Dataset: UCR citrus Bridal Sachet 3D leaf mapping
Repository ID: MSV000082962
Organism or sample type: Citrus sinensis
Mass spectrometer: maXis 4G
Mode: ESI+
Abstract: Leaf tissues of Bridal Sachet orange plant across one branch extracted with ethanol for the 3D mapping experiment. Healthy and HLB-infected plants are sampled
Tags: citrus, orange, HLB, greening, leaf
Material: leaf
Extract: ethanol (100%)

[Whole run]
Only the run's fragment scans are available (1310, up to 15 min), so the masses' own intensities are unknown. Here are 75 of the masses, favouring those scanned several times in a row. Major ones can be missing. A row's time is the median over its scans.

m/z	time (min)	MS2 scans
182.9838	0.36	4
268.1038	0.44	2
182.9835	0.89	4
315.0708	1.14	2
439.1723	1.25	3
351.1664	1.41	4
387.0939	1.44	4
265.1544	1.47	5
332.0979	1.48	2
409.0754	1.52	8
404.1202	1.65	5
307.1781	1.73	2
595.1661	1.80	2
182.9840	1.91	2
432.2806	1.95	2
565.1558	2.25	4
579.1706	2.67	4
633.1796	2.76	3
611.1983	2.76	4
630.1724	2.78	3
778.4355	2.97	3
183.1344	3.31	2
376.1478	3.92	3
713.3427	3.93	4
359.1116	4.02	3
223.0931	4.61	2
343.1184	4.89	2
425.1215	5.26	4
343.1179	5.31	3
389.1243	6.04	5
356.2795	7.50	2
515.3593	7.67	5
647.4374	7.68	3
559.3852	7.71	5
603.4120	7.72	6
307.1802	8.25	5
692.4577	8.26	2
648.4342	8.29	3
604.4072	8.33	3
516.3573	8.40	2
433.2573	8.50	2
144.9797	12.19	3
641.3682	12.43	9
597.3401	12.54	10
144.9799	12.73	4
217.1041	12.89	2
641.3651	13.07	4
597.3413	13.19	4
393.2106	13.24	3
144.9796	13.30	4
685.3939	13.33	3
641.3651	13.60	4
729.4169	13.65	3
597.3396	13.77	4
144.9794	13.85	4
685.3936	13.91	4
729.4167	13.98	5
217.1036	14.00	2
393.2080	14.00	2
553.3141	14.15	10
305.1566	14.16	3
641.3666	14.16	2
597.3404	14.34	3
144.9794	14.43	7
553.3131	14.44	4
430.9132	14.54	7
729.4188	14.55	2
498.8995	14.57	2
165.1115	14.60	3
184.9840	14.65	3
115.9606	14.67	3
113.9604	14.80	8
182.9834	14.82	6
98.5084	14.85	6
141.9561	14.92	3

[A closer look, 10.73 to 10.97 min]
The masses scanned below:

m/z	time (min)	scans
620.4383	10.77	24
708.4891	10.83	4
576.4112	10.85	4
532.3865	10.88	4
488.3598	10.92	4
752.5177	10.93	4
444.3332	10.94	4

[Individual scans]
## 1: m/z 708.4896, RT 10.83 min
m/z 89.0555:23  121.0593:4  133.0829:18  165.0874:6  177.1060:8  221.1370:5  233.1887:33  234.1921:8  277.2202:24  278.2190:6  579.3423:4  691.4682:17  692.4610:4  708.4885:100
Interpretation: Composition C36H70NO12+; not identified further. This scan alone may not settle the call.

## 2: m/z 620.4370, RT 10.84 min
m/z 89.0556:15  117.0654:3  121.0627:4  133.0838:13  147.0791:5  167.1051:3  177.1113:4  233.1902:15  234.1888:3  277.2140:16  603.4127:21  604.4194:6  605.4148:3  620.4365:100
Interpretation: Tentatively Igepal CA, CC(C)(C)CC(C)(C)c1ccc(OCCOCCOCCOCCOCCOCCOCCOCCOCCO)cc1 (C32H58O10, [M+NH4]+). Class: Benzene and substituted derivatives.
Chance of each structure for C32H58O10 [M+NH4]+: Igepal CA, CC(C)(C)CC(C)(C)c1ccc(OCCOCCOCCOCCOCCOCCOCCOCCOCCO)cc1 56%; CCCCCCCCc1ccc(OCCOCCOCCOCCOCCOCCOCCOCCOCCO)cc1 13%; something else 31%
Assigned peaks: m/z 620.4365 C32H62NO10+ (precursor); m/z 603.4127 C32H59O10+ (loss of NH3); m/z 277.2140 C18H29O2+; m/z 177.1113 C8H17O4+; m/z 167.1051 C10H15O2+; m/z 147.0791 C10H11O+

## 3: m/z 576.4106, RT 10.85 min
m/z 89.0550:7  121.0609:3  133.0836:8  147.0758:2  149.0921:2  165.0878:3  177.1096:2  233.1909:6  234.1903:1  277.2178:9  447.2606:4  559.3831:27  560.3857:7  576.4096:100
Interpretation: [M+NH4]+ of C30H54O9, probably Anapoe-X-114, CC(C)(C)CC(C)(C)c1ccc(OCCOCCOCCOCCOCCOCCOCCOCCO)cc1. Class: Benzene and substituted derivatives.
Chance of each structure for C30H54O9 [M+NH4]+: Anapoe-X-114, CC(C)(C)CC(C)(C)c1ccc(OCCOCCOCCOCCOCCOCCOCCOCCO)cc1 74%; CCCCCCCCc1ccc(OCCOCCOCCOCCOCCOCCOCCOCCO)cc1 4%; something else 22%
Assigned peaks: m/z 576.4096 C30H58NO9+ (precursor); m/z 559.3831 C30H55O9+ (loss of NH3); m/z 447.2606 C22H39O9+ from *c1ccc(OCCOCCOCCOCCOCCOCCOCCOCCO)cc1; m/z 277.2178 C18H29O2+ from *CCOCCOc1ccc(C(C)(C)CC(C)(C)C)cc1

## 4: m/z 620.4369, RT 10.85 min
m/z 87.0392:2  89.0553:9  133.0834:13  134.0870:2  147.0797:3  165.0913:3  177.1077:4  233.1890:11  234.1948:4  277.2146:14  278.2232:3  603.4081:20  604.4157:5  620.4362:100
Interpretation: Tentatively Igepal CA, CC(C)(C)CC(C)(C)c1ccc(OCCOCCOCCOCCOCCOCCOCCOCCOCCO)cc1 (C32H58O10, [M+NH4]+). Class: Benzene and substituted derivatives.
Chance of each structure for C32H58O10 [M+NH4]+: Igepal CA, CC(C)(C)CC(C)(C)c1ccc(OCCOCCOCCOCCOCCOCCOCCOCCOCCO)cc1 57%; CCCCCCCCc1ccc(OCCOCCOCCOCCOCCOCCOCCOCCOCCO)cc1 13%; something else 30%
Assigned peaks: m/z 620.4362 C32H62NO10+ (precursor); m/z 603.4081 C32H59O10+ (loss of NH3); m/z 277.2146 C18H29O2+; m/z 165.0913 C10H13O2+; m/z 147.0797 C10H11O+

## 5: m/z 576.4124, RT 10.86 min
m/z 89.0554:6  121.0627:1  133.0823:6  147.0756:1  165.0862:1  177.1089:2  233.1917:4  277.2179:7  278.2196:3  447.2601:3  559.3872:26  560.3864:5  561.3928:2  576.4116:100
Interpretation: [M+NH4]+ of C30H54O9, probably Anapoe-X-114, CC(C)(C)CC(C)(C)c1ccc(OCCOCCOCCOCCOCCOCCOCCOCCO)cc1. Class: Benzene and substituted derivatives. This scan alone may not settle the call.
Chance of each structure for C30H54O9 [M+NH4]+: Anapoe-X-114, CC(C)(C)CC(C)(C)c1ccc(OCCOCCOCCOCCOCCOCCOCCOCCO)cc1 70%; CCCCCCCCc1ccc(OCCOCCOCCOCCOCCOCCOCCOCCO)cc1 3%; something else 27%
Assigned peaks: m/z 576.4116 C30H58NO9+ (precursor); m/z 559.3872 C30H55O9+ (loss of NH3); m/z 447.2601 C22H39O9+ from *c1ccc(OCCOCCOCCOCCOCCOCCOCCOCCO)cc1; m/z 277.2179 C18H29O2+ from *CCOCCOc1ccc(C(C)(C)CC(C)(C)C)cc1

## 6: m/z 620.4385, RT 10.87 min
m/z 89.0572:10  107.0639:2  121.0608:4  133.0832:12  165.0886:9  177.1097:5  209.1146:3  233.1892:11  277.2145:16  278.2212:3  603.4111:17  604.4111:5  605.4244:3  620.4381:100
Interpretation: C32H62NO10+; most likely C32H58O10 as [M+NH4]+. No structure assigned. This scan alone may not settle the call.
Chance of each structure for C32H58O10 [M+NH4]+: CCCCCCCCc1ccc(OCCOCCOCCOCCOCCOCCOCCOCCOCCO)cc1 39%; CC(C)CCCCCc1ccc(OCCOCCOCCOCCOCCOCCOCCOCCOCCO)cc1 8%; something else 53%
Assigned peaks: m/z 620.4381 C32H62NO10+ (precursor); m/z 603.4111 C32H59O10+ (loss of NH3); m/z 277.2145 C18H29O2+; m/z 209.1146 C12H17O3+

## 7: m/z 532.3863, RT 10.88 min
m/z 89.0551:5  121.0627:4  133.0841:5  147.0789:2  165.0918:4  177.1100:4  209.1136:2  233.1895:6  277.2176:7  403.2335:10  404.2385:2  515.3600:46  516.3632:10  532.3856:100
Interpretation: [M+NH4]+ of C28H50O8, probably CC(C)(C)CC(C)(C)c1ccc(OCCOCCOCCOCCOCCOCCOCCO)cc1.
Chance of each structure for C28H50O8 [M+NH4]+: CC(C)(C)CC(C)(C)c1ccc(OCCOCCOCCOCCOCCOCCOCCO)cc1 75%; CCCCCC(C)(C)c1ccc(OCCOCCOCCOCCOCCOCCOCCO)cc1 4%; something else 21%
Assigned peaks: m/z 532.3856 C28H54NO8+ (precursor); m/z 515.3600 C28H51O8+ (loss of NH3); m/z 403.2335 C20H35O8+ from *c1ccc(OCCOCCOCCOCCOCCOCCOCCO)cc1; m/z 277.2176 C18H29O2+ from *CCOCCOc1ccc(C(C)(C)CC(C)(C)C)cc1; m/z 165.0918 C10H13O2+; m/z 147.0789 C10H11O+

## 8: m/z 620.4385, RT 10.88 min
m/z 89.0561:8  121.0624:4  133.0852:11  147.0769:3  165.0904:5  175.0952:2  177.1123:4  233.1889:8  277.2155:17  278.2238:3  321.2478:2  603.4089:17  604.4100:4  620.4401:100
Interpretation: Tentatively Igepal CA, CC(C)(C)CC(C)(C)c1ccc(OCCOCCOCCOCCOCCOCCOCCOCCOCCO)cc1 (C32H58O10, [M+NH4]+).
Chance of each structure for C32H58O10 [M+NH4]+: Igepal CA, CC(C)(C)CC(C)(C)c1ccc(OCCOCCOCCOCCOCCOCCOCCOCCOCCO)cc1 57%; CCCCCCCCc1ccc(OCCOCCOCCOCCOCCOCCOCCOCCOCCO)cc1 13%; something else 30%
Assigned peaks: m/z 620.4401 C32H62NO10+ (precursor); m/z 603.4089 C32H59O10+ (loss of NH3); m/z 277.2155 C18H29O2+; m/z 177.1123 C8H17O4+; m/z 175.0952 C8H15O4+; m/z 165.0904 C10H13O2+

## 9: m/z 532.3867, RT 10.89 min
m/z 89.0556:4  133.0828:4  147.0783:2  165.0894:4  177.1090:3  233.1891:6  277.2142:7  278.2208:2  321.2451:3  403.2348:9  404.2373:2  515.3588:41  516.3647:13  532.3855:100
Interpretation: [M+NH4]+ of C28H50O8, probably CC(C)(C)CC(C)(C)c1ccc(OCCOCCOCCOCCOCCOCCOCCO)cc1. Class: Benzene and substituted derivatives.
Chance of each structure for C28H50O8 [M+NH4]+: CC(C)(C)CC(C)(C)c1ccc(OCCOCCOCCOCCOCCOCCOCCO)cc1 76%; CCCCCC(C)(C)c1ccc(OCCOCCOCCOCCOCCOCCOCCO)cc1 4%; something else 20%
Assigned peaks: m/z 532.3855 C28H54NO8+ (precursor); m/z 515.3588 C28H51O8+ (loss of NH3); m/z 403.2348 C20H35O8+ from *c1ccc(OCCOCCOCCOCCOCCOCCOCCO)cc1; m/z 277.2142 C18H29O2+ from *CCOCCOc1ccc(C(C)(C)CC(C)(C)C)cc1; m/z 165.0894 C10H13O2+

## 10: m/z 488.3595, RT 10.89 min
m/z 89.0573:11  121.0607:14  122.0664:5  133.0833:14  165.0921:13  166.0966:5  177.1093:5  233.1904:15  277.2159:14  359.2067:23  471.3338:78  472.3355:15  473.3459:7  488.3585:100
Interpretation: [M+NH4]+ of C26H46O7, probably CC(C)(C)CC(C)(C)c1ccc(OCCOCCOCCOCCOCCOCCO)cc1. Class: Benzene and substituted derivatives. This scan alone may not settle the call.
Chance of each structure for C26H46O7 [M+NH4]+: CC(C)(C)CC(C)(C)c1ccc(OCCOCCOCCOCCOCCOCCO)cc1 73%; something else 27%
Assigned peaks: m/z 488.3585 C26H50NO7+ (precursor); m/z 471.3338 C26H47O7+ (loss of NH3); m/z 359.2067 C18H31O7+ from *c1ccc(OCCOCCOCCOCCOCCOCCO)cc1

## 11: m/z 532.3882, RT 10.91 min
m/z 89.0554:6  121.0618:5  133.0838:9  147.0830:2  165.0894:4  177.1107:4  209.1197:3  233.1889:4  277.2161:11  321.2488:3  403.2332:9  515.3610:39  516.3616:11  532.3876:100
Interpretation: Composition C28H54NO8+; not identified further.

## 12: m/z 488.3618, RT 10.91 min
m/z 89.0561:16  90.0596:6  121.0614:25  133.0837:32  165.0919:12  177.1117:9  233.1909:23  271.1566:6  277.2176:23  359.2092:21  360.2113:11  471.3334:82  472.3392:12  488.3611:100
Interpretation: [M+NH4]+ of C26H46O7, probably CC(C)(C)CC(C)(C)c1ccc(OCCOCCOCCOCCOCCOCCO)cc1. This scan alone may not settle the call.
Chance of each structure for C26H46O7 [M+NH4]+: CC(C)(C)CC(C)(C)c1ccc(OCCOCCOCCOCCOCCOCCO)cc1 72%; something else 28%
Assigned peaks: m/z 471.3334 C26H47O7+ (loss of NH3); m/z 165.0919 C10H13O2+

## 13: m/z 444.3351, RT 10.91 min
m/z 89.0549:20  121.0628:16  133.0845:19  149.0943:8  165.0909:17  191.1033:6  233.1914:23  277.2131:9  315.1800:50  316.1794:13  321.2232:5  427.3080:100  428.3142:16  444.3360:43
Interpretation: Composition C24H46NO6+; not identified further. This scan alone may not settle the call.

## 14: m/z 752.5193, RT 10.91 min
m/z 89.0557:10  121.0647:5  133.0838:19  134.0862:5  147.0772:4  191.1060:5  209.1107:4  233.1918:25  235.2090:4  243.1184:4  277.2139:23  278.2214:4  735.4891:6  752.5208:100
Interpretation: Composition C38H74NO13+; not identified further. This scan alone may not settle the call.

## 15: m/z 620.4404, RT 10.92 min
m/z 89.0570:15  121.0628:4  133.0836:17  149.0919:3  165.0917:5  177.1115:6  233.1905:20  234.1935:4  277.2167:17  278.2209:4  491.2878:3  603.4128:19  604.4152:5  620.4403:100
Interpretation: Tentatively Igepal CA, CC(C)(C)CC(C)(C)c1ccc(OCCOCCOCCOCCOCCOCCOCCOCCOCCO)cc1 (C32H58O10, [M+NH4]+). Class: Benzene and substituted derivatives.
Chance of each structure for C32H58O10 [M+NH4]+: Igepal CA, CC(C)(C)CC(C)(C)c1ccc(OCCOCCOCCOCCOCCOCCOCCOCCOCCO)cc1 57%; CCCCCCCCc1ccc(OCCOCCOCCOCCOCCOCCOCCOCCOCCO)cc1 13%; something else 30%
Assigned peaks: m/z 620.4403 C32H62NO10+ (precursor); m/z 603.4128 C32H59O10+ (loss of NH3); m/z 491.2878 C24H43O10+; m/z 277.2167 C18H29O2+; m/z 177.1115 C8H17O4+; m/z 165.0917 C10H13O2+; m/z 121.0628 C8H9O+

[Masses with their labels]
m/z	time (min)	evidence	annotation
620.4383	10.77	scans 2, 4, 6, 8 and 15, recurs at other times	tentatively Igepal CA, C32H58O10 [M+NH4]+, usually a lab contaminant (perhaps background, or a peak's tail)
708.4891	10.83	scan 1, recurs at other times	probably C36H70NO12+ (perhaps background, or a peak's tail)
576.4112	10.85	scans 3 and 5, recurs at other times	likely Anapoe-X-114, C30H54O9 [M+NH4]+, usually a lab contaminant (perhaps background, or a peak's tail)
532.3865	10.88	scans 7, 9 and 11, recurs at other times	likely CC(C)(C)CC(C)(C)c1ccc(OCCOCCOCCOCCOCCOCCOCCO)cc1, C28H50O8 [M+NH4]+, usually a lab contaminant (perhaps background, or a peak's tail)
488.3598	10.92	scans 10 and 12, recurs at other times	likely CC(C)(C)CC(C)(C)c1ccc(OCCOCCOCCOCCOCCOCCO)cc1, C26H46O7 [M+NH4]+, usually a lab contaminant (perhaps background, or a peak's tail)
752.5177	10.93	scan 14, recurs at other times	probably C38H74NO13+ (perhaps background, or a peak's tail)
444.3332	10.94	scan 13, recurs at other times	probably C24H46NO6+ (perhaps background, or a peak's tail)